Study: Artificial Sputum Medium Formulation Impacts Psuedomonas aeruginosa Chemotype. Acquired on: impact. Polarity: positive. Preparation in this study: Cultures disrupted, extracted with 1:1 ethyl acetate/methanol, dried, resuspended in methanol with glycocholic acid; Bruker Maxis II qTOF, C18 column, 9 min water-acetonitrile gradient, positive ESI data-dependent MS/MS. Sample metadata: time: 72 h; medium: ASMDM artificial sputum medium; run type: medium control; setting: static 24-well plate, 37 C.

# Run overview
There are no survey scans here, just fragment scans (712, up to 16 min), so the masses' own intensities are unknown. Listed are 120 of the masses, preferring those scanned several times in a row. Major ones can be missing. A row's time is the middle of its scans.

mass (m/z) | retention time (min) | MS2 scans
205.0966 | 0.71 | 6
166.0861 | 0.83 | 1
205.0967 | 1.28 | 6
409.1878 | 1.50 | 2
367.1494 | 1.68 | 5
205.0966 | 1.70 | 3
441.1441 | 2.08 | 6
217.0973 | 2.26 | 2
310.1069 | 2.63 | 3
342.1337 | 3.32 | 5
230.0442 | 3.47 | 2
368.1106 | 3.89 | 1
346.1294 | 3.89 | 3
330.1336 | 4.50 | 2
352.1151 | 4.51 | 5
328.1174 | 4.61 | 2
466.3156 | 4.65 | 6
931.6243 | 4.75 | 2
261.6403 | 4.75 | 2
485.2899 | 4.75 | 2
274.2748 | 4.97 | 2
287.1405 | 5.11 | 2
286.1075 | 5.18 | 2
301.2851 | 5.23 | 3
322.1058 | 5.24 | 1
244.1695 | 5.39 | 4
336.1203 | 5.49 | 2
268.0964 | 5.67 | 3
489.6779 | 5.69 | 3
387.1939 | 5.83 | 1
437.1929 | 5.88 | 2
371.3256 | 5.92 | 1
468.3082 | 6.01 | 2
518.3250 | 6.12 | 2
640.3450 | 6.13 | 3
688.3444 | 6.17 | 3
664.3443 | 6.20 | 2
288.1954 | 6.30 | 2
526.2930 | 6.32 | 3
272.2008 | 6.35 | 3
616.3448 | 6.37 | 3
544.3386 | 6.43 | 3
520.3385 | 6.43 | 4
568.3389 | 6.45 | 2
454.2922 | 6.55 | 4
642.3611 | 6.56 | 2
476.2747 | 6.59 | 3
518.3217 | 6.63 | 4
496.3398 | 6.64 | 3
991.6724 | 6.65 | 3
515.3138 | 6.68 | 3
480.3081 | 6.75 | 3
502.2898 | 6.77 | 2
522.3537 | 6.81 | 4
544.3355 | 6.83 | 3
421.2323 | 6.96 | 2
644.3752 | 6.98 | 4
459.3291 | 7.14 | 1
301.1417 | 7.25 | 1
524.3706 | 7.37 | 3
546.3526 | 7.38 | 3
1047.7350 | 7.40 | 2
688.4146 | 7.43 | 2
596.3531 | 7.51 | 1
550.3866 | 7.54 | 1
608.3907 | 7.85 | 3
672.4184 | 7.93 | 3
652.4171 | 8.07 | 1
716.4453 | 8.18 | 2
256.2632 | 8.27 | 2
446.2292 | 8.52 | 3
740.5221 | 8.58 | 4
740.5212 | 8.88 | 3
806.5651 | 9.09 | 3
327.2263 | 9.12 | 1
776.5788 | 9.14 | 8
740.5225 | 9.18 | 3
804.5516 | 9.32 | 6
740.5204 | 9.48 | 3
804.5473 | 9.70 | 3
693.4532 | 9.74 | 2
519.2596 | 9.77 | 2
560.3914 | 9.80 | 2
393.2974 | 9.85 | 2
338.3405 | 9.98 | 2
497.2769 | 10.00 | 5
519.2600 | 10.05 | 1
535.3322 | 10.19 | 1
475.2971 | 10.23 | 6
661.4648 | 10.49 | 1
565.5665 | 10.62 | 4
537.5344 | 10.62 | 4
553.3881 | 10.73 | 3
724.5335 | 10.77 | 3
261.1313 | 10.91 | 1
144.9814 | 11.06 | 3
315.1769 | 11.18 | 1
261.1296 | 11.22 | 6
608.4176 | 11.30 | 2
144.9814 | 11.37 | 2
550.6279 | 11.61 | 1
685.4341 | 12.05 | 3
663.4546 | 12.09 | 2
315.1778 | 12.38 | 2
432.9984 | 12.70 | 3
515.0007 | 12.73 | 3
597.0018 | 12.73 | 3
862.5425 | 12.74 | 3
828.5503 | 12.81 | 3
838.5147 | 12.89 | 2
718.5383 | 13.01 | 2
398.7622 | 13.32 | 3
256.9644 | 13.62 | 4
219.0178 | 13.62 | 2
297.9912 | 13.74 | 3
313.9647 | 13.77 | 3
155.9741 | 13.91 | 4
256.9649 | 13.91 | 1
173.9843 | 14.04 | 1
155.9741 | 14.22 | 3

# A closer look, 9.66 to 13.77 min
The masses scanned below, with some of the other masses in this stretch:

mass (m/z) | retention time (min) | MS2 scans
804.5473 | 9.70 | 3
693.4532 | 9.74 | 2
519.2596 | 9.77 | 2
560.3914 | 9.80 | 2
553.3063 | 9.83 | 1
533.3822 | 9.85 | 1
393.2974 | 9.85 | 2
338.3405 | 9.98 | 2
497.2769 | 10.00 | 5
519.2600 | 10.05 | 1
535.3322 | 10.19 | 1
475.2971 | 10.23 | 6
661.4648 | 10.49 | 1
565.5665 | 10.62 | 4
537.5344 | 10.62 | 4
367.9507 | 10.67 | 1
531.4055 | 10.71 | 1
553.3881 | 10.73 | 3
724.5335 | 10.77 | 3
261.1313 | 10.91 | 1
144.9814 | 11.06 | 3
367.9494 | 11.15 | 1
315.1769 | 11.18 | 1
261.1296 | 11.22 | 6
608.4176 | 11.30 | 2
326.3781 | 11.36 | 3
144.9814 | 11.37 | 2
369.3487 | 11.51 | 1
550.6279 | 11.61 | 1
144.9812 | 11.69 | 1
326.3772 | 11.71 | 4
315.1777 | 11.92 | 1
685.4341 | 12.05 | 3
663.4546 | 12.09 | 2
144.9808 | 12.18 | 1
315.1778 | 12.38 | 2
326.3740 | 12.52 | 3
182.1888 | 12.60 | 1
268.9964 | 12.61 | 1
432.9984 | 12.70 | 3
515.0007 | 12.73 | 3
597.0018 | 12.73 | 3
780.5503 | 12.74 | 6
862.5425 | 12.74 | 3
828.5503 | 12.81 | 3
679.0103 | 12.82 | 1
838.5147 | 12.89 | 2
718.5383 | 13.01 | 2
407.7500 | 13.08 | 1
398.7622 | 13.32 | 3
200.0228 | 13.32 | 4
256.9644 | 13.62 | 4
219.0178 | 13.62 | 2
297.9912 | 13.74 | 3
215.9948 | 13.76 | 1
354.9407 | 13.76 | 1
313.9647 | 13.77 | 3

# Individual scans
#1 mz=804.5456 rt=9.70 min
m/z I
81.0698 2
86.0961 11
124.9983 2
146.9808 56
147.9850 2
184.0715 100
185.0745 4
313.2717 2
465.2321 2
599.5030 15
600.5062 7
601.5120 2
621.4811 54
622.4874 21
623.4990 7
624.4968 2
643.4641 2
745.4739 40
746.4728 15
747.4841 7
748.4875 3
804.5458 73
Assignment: Composition C44H80NNaO8P+; not identified further. Class: Glycerophospholipids.
Peak formulas, by exact mass:
- 804.5458 precursor
- 746.4728 C40H70NNaO8P+ (C4H10 lost)
- 745.4739 C41H71NaO8P+ (C3H9N lost)
- 599.5030 C39H67O4+
- 146.9808 C2H5NaO4P+
- 86.0961 C5H12N+

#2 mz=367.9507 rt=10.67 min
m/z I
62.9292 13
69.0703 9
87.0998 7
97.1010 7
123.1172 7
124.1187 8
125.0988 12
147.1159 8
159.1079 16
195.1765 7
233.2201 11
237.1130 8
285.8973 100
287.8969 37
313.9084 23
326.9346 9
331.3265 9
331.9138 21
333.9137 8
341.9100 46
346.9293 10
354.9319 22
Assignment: Likely inorganic or metal-containing ion. This scan alone may not settle the call.

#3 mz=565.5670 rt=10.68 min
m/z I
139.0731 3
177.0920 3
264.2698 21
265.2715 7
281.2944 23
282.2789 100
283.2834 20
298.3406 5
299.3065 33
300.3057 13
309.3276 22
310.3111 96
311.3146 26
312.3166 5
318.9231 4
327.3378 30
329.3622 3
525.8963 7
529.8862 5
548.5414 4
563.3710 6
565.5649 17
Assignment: [M+H]+ of C36H72N2O2; probably N-[2-(hexadecanoylamino)ethyl]octadecanamide, CCCCCCCCCCCCCCCCCC(=O)NCCNC(=O)CCCCCCCCCCCCCCC or a near isomer.
Peak formulas, by exact mass:
- 565.5649 precursor
- 327.3378 C20H43N2O+
- 310.3111 C20H40NO+
- 299.3065 C18H39N2O+
- 282.2789 C18H36NO+
- 281.2944 C18H37N2+

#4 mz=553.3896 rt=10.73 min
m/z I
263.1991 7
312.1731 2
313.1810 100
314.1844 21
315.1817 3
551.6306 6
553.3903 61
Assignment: Ion C30H58NaO5S+, likely [M+Na]+ of C30H58O5S; structure open.
Peak formulas, by exact mass:
- 553.3903 precursor
- 263.1991 C17H27O2+
Candidates for C30H58O5S [M+Na]+, with the chance of each:
- Didodecyl 3,3'-sulphinylbispropionate, CCCCCCCCCCCCOC(=O)CC[S+]([O-])CCC(=O)OCCCCCCCCCCCC, p=37%
- something else, p=63%

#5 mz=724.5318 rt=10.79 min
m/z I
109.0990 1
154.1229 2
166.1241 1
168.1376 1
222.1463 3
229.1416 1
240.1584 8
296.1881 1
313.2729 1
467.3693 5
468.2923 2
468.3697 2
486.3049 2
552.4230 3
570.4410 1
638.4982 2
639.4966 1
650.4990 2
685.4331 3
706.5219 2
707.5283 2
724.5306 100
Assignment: Mass differences fit H2O to 706.5219.

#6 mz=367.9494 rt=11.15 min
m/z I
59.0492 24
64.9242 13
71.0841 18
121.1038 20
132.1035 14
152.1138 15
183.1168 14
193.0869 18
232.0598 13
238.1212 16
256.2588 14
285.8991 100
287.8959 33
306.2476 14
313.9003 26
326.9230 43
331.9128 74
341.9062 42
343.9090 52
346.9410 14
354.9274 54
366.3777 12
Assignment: Not annotated.

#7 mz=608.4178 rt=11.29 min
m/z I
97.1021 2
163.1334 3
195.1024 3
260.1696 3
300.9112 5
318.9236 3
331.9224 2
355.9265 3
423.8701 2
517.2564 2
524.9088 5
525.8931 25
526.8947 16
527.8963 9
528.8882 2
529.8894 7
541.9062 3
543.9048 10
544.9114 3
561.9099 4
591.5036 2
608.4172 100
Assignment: Ion formula probably C36H60NNaO3P+. This ion alone may not settle the call.

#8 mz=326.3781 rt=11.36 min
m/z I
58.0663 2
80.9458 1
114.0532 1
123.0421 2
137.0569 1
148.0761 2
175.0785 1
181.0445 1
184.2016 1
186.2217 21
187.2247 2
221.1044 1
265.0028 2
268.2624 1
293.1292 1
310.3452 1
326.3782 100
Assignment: [M]+ of C22H48N; probably Didecyl-dimethylammonium, CCCCCCCCCC[N+](C)(C)CCCCCCCCCC or a near isomer. Class: Organonitrogen compounds.
Peak formulas, by exact mass:
- 326.3782 precursor
- 310.3452 C21H44N+ (CH4 lost)
- 186.2217 C12H28N+
Candidates for C22H48N [M]+, with the chance of each:
- Didecyl-dimethylammonium, CCCCCCCCCC[N+](C)(C)CCCCCCCCCC, p=34%
- decyl-dimethyl-(8-methylnonyl)azanium, CCCCCCCCCC[N+](C)(C)CCCCCCCC(C)C, p=3%
- something else, p=63%

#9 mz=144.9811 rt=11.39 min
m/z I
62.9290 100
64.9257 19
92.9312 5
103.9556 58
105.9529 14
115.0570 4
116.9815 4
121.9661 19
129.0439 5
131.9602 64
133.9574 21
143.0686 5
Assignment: Likely inorganic or metal-containing ion.

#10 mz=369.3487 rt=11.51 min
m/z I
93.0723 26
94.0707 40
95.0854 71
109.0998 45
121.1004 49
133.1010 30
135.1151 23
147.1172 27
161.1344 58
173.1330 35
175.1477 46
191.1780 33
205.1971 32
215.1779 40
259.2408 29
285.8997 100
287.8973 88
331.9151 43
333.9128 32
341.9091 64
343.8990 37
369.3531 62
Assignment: Ion formula probably C27H45+. This scan alone may not settle the call.

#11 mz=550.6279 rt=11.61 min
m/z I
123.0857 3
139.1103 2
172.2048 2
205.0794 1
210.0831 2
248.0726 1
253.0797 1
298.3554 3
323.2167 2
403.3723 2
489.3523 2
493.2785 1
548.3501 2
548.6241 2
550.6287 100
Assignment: Ion formula probably C38H80N+.

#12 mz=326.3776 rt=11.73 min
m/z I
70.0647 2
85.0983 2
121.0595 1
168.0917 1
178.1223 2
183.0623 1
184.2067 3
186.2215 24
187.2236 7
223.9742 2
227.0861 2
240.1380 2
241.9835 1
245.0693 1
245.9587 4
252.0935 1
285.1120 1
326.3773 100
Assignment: Ion C22H48N+, likely [M]+ of C22H48N; structure open. Class: Organonitrogen compounds.
Peak formulas, by exact mass:
- 326.3773 precursor
- 186.2215 C12H28N+

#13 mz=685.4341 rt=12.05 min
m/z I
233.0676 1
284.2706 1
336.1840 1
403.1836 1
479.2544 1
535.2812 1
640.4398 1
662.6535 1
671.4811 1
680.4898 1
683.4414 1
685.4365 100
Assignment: Composition C42H63NaO4P+; not identified further. This ion alone may not settle the call.

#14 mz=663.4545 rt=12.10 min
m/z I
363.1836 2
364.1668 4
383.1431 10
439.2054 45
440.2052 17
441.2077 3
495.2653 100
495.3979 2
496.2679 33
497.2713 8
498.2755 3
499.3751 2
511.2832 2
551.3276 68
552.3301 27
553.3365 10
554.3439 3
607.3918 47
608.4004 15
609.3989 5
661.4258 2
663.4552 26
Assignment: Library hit: Tris(2,4-di-tert-butylphenyl)phosphate; C42H63O4P; [M+H]+; CC(C)(C)c1ccc(OP(=O)(Oc2ccc(C(C)(C)C)cc2C(C)(C)C)Oc2ccc(C(C)(C)C)cc2C(C)(C)C)c(C(C)(C)C)c1. Class: Organic acids and derivatives > Organic phosphoric acids and derivatives.
Peak formulas, by exact mass:
- 663.4552 precursor
- 608.4004 C38H57O4P+•
- 607.3918 C38H56O4P+ (C4H8 lost)
- 551.3276 C34H48O4P+
- 495.2653 C30H40O4P+

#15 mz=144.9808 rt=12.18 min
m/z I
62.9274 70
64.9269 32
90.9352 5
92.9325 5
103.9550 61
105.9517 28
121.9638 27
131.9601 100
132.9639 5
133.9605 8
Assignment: Likely inorganic or metal-containing ion.

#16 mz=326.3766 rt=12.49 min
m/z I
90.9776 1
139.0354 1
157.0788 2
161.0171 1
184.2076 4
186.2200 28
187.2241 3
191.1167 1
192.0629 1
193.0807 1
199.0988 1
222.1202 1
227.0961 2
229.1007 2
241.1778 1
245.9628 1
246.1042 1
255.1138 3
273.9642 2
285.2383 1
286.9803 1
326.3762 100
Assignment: [M]+ of C22H48N; probably Didecyl-dimethylammonium, CCCCCCCCCC[N+](C)(C)CCCCCCCCCC or a near isomer. Class: Organonitrogen compounds.
Peak formulas, by exact mass:
- 326.3762 precursor
- 186.2200 C12H28N+
Candidates for C22H48N [M]+, with the chance of each:
- Didecyl-dimethylammonium, CCCCCCCCCC[N+](C)(C)CCCCCCCCCC, p=34%
- something else, p=66%

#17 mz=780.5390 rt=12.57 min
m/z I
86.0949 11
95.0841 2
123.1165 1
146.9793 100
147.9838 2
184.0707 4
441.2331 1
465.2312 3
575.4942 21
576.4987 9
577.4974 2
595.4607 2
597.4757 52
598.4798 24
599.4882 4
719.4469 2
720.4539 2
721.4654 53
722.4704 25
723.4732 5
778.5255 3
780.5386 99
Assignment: Mass differences fit C3H9N to 721.4654.

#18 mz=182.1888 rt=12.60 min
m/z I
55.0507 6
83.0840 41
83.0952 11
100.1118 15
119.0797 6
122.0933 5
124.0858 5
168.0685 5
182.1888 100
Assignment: Composition C12H24N+; not identified further. Class: Organonitrogen compounds.
Peak formulas, by exact mass:
- 182.1888 precursor
- 100.1118 C6H14N+ (C6H10 lost)
- 83.0840 C6H11+ (C6H13N lost)

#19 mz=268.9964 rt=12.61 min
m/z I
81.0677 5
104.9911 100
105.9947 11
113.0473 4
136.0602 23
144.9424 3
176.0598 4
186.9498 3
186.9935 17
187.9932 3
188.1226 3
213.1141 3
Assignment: Probably not a sample metabolite as such: salt cluster ion, C6H9O6Na4+.

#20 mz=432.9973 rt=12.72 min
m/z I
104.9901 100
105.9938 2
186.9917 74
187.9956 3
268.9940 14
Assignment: Probably not a sample metabolite as such: salt cluster ion, C10H15O10Na6+.

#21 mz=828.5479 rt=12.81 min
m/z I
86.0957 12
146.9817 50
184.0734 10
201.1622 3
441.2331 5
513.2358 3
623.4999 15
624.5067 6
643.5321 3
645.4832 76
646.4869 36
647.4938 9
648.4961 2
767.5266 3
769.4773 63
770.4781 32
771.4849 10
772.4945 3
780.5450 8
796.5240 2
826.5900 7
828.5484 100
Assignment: Composition C46H80NNaO8P+; not identified further. Class: Glycerophospholipids.
Peak formulas, by exact mass:
- 828.5484 precursor
- 771.4849 C43H73NaO8P+ (C3H7N lost)
- 770.4781 C43H72NaO8P+•
- 769.4773 C43H71NaO8P+ (C3H9N lost)
- 146.9817 C2H5NaO4P+
- 86.0957 C5H12N+

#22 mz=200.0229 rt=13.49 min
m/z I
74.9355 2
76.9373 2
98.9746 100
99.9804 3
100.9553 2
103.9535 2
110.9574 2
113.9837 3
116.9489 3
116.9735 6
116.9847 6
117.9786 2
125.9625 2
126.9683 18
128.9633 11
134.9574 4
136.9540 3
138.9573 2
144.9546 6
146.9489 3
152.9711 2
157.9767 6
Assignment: Likely inorganic or metal-containing ion.

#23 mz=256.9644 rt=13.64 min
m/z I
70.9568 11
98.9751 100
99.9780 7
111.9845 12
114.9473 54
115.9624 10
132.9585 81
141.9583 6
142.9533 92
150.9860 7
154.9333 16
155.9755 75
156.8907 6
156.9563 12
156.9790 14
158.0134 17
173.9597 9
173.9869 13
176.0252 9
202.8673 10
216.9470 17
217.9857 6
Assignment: Likely inorganic or metal-containing ion.

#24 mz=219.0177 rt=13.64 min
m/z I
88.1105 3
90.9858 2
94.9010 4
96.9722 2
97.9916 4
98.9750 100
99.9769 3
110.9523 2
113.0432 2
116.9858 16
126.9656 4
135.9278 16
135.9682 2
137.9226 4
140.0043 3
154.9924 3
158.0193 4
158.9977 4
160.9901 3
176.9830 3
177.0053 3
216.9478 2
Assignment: Likely inorganic or metal-containing ion.

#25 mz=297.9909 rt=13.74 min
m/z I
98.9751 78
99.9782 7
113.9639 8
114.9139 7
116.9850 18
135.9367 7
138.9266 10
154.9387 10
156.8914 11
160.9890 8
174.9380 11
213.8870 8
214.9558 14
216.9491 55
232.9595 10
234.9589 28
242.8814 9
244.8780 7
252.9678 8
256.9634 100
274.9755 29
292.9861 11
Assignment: Likely inorganic or metal-containing ion.

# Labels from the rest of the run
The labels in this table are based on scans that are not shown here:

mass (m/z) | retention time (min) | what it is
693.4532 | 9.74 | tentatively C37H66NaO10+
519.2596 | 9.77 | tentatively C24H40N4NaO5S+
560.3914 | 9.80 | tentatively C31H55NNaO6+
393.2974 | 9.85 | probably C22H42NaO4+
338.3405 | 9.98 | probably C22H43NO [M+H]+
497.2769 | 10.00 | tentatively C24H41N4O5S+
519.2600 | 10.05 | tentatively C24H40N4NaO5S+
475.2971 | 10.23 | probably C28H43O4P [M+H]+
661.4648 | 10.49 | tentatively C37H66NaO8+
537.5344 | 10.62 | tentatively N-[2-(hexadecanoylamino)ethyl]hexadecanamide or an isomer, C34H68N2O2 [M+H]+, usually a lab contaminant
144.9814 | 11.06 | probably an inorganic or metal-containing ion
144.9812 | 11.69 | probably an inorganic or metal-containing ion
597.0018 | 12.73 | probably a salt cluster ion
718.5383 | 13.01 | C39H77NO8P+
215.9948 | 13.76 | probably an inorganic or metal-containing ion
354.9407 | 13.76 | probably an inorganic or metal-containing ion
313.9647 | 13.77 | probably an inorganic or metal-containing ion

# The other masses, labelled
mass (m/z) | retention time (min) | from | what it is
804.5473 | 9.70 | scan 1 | C44H80NNaO8P+
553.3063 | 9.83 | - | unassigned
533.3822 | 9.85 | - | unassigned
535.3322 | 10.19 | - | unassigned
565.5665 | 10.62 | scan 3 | likely N-[2-(hexadecanoylamino)ethyl]octadecanamide or an isomer, C36H72N2O2 [M+H]+, usually a lab contaminant
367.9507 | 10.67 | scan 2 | probably an inorganic or metal-containing ion
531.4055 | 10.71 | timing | probably [M+H]+ of the molecule that gives 553.3881 (C30H58O5S)
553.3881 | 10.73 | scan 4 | probably C30H58O5S [M+Na]+
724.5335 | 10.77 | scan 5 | unassigned
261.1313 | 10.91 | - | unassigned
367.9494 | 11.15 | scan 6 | unassigned
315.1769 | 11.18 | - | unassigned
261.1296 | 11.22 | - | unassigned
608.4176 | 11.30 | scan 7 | tentatively C36H60NNaO3P+
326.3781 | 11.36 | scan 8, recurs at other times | likely Didecyl-dimethylammonium or an isomer, C22H48N [M]+, usually a lab contaminant (perhaps background, or a peak's tail)
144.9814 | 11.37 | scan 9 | probably an inorganic or metal-containing ion
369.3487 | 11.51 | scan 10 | tentatively C27H45+
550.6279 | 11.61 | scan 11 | tentatively C38H80N+
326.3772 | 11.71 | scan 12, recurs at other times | probably C22H48N [M]+ (perhaps background, or a peak's tail)
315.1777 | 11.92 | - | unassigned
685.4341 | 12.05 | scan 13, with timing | probably [M+Na]+ of the molecule that gives 663.4546 (putatively Tris(2,4-di-tert-butylphenyl)phosphate), usually a lab contaminant
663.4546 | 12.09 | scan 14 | putatively Tris(2,4-di-tert-butylphenyl)phosphate, C42H63O4P [M+H]+, usually a lab contaminant
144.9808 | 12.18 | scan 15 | probably an inorganic or metal-containing ion
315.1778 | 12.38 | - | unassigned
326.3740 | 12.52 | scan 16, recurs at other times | likely Didecyl-dimethylammonium or an isomer, C22H48N [M]+, usually a lab contaminant (perhaps background, or a peak's tail)
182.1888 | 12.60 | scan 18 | C12H24N+
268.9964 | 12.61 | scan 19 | probably a salt cluster ion
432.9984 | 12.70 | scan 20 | probably a salt cluster ion
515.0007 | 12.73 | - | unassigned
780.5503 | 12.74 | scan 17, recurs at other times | unassigned (perhaps background, or a peak's tail)
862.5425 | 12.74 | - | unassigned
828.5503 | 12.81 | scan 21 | C46H80NNaO8P+
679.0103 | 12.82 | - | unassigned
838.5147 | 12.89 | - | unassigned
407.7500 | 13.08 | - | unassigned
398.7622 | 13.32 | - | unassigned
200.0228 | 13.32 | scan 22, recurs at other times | probably an inorganic or metal-containing ion (perhaps background, or a peak's tail)
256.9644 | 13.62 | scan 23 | probably an inorganic or metal-containing ion
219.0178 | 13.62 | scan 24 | probably an inorganic or metal-containing ion
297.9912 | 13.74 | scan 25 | probably an inorganic or metal-containing ion

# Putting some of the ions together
- At 10.73 min, 2 masses probably come from one molecule, C30H58O5S: 553.3881 [M+Na]+ and 531.4055 [M+H]+.
- At 12.09 min, 2 masses probably come from one molecule, putatively Tris(2,4-di-tert-butylphenyl)phosphate (C42H63O4P), usually a lab contaminant: 663.4546 [M+H]+ and 685.4341 [M+Na]+.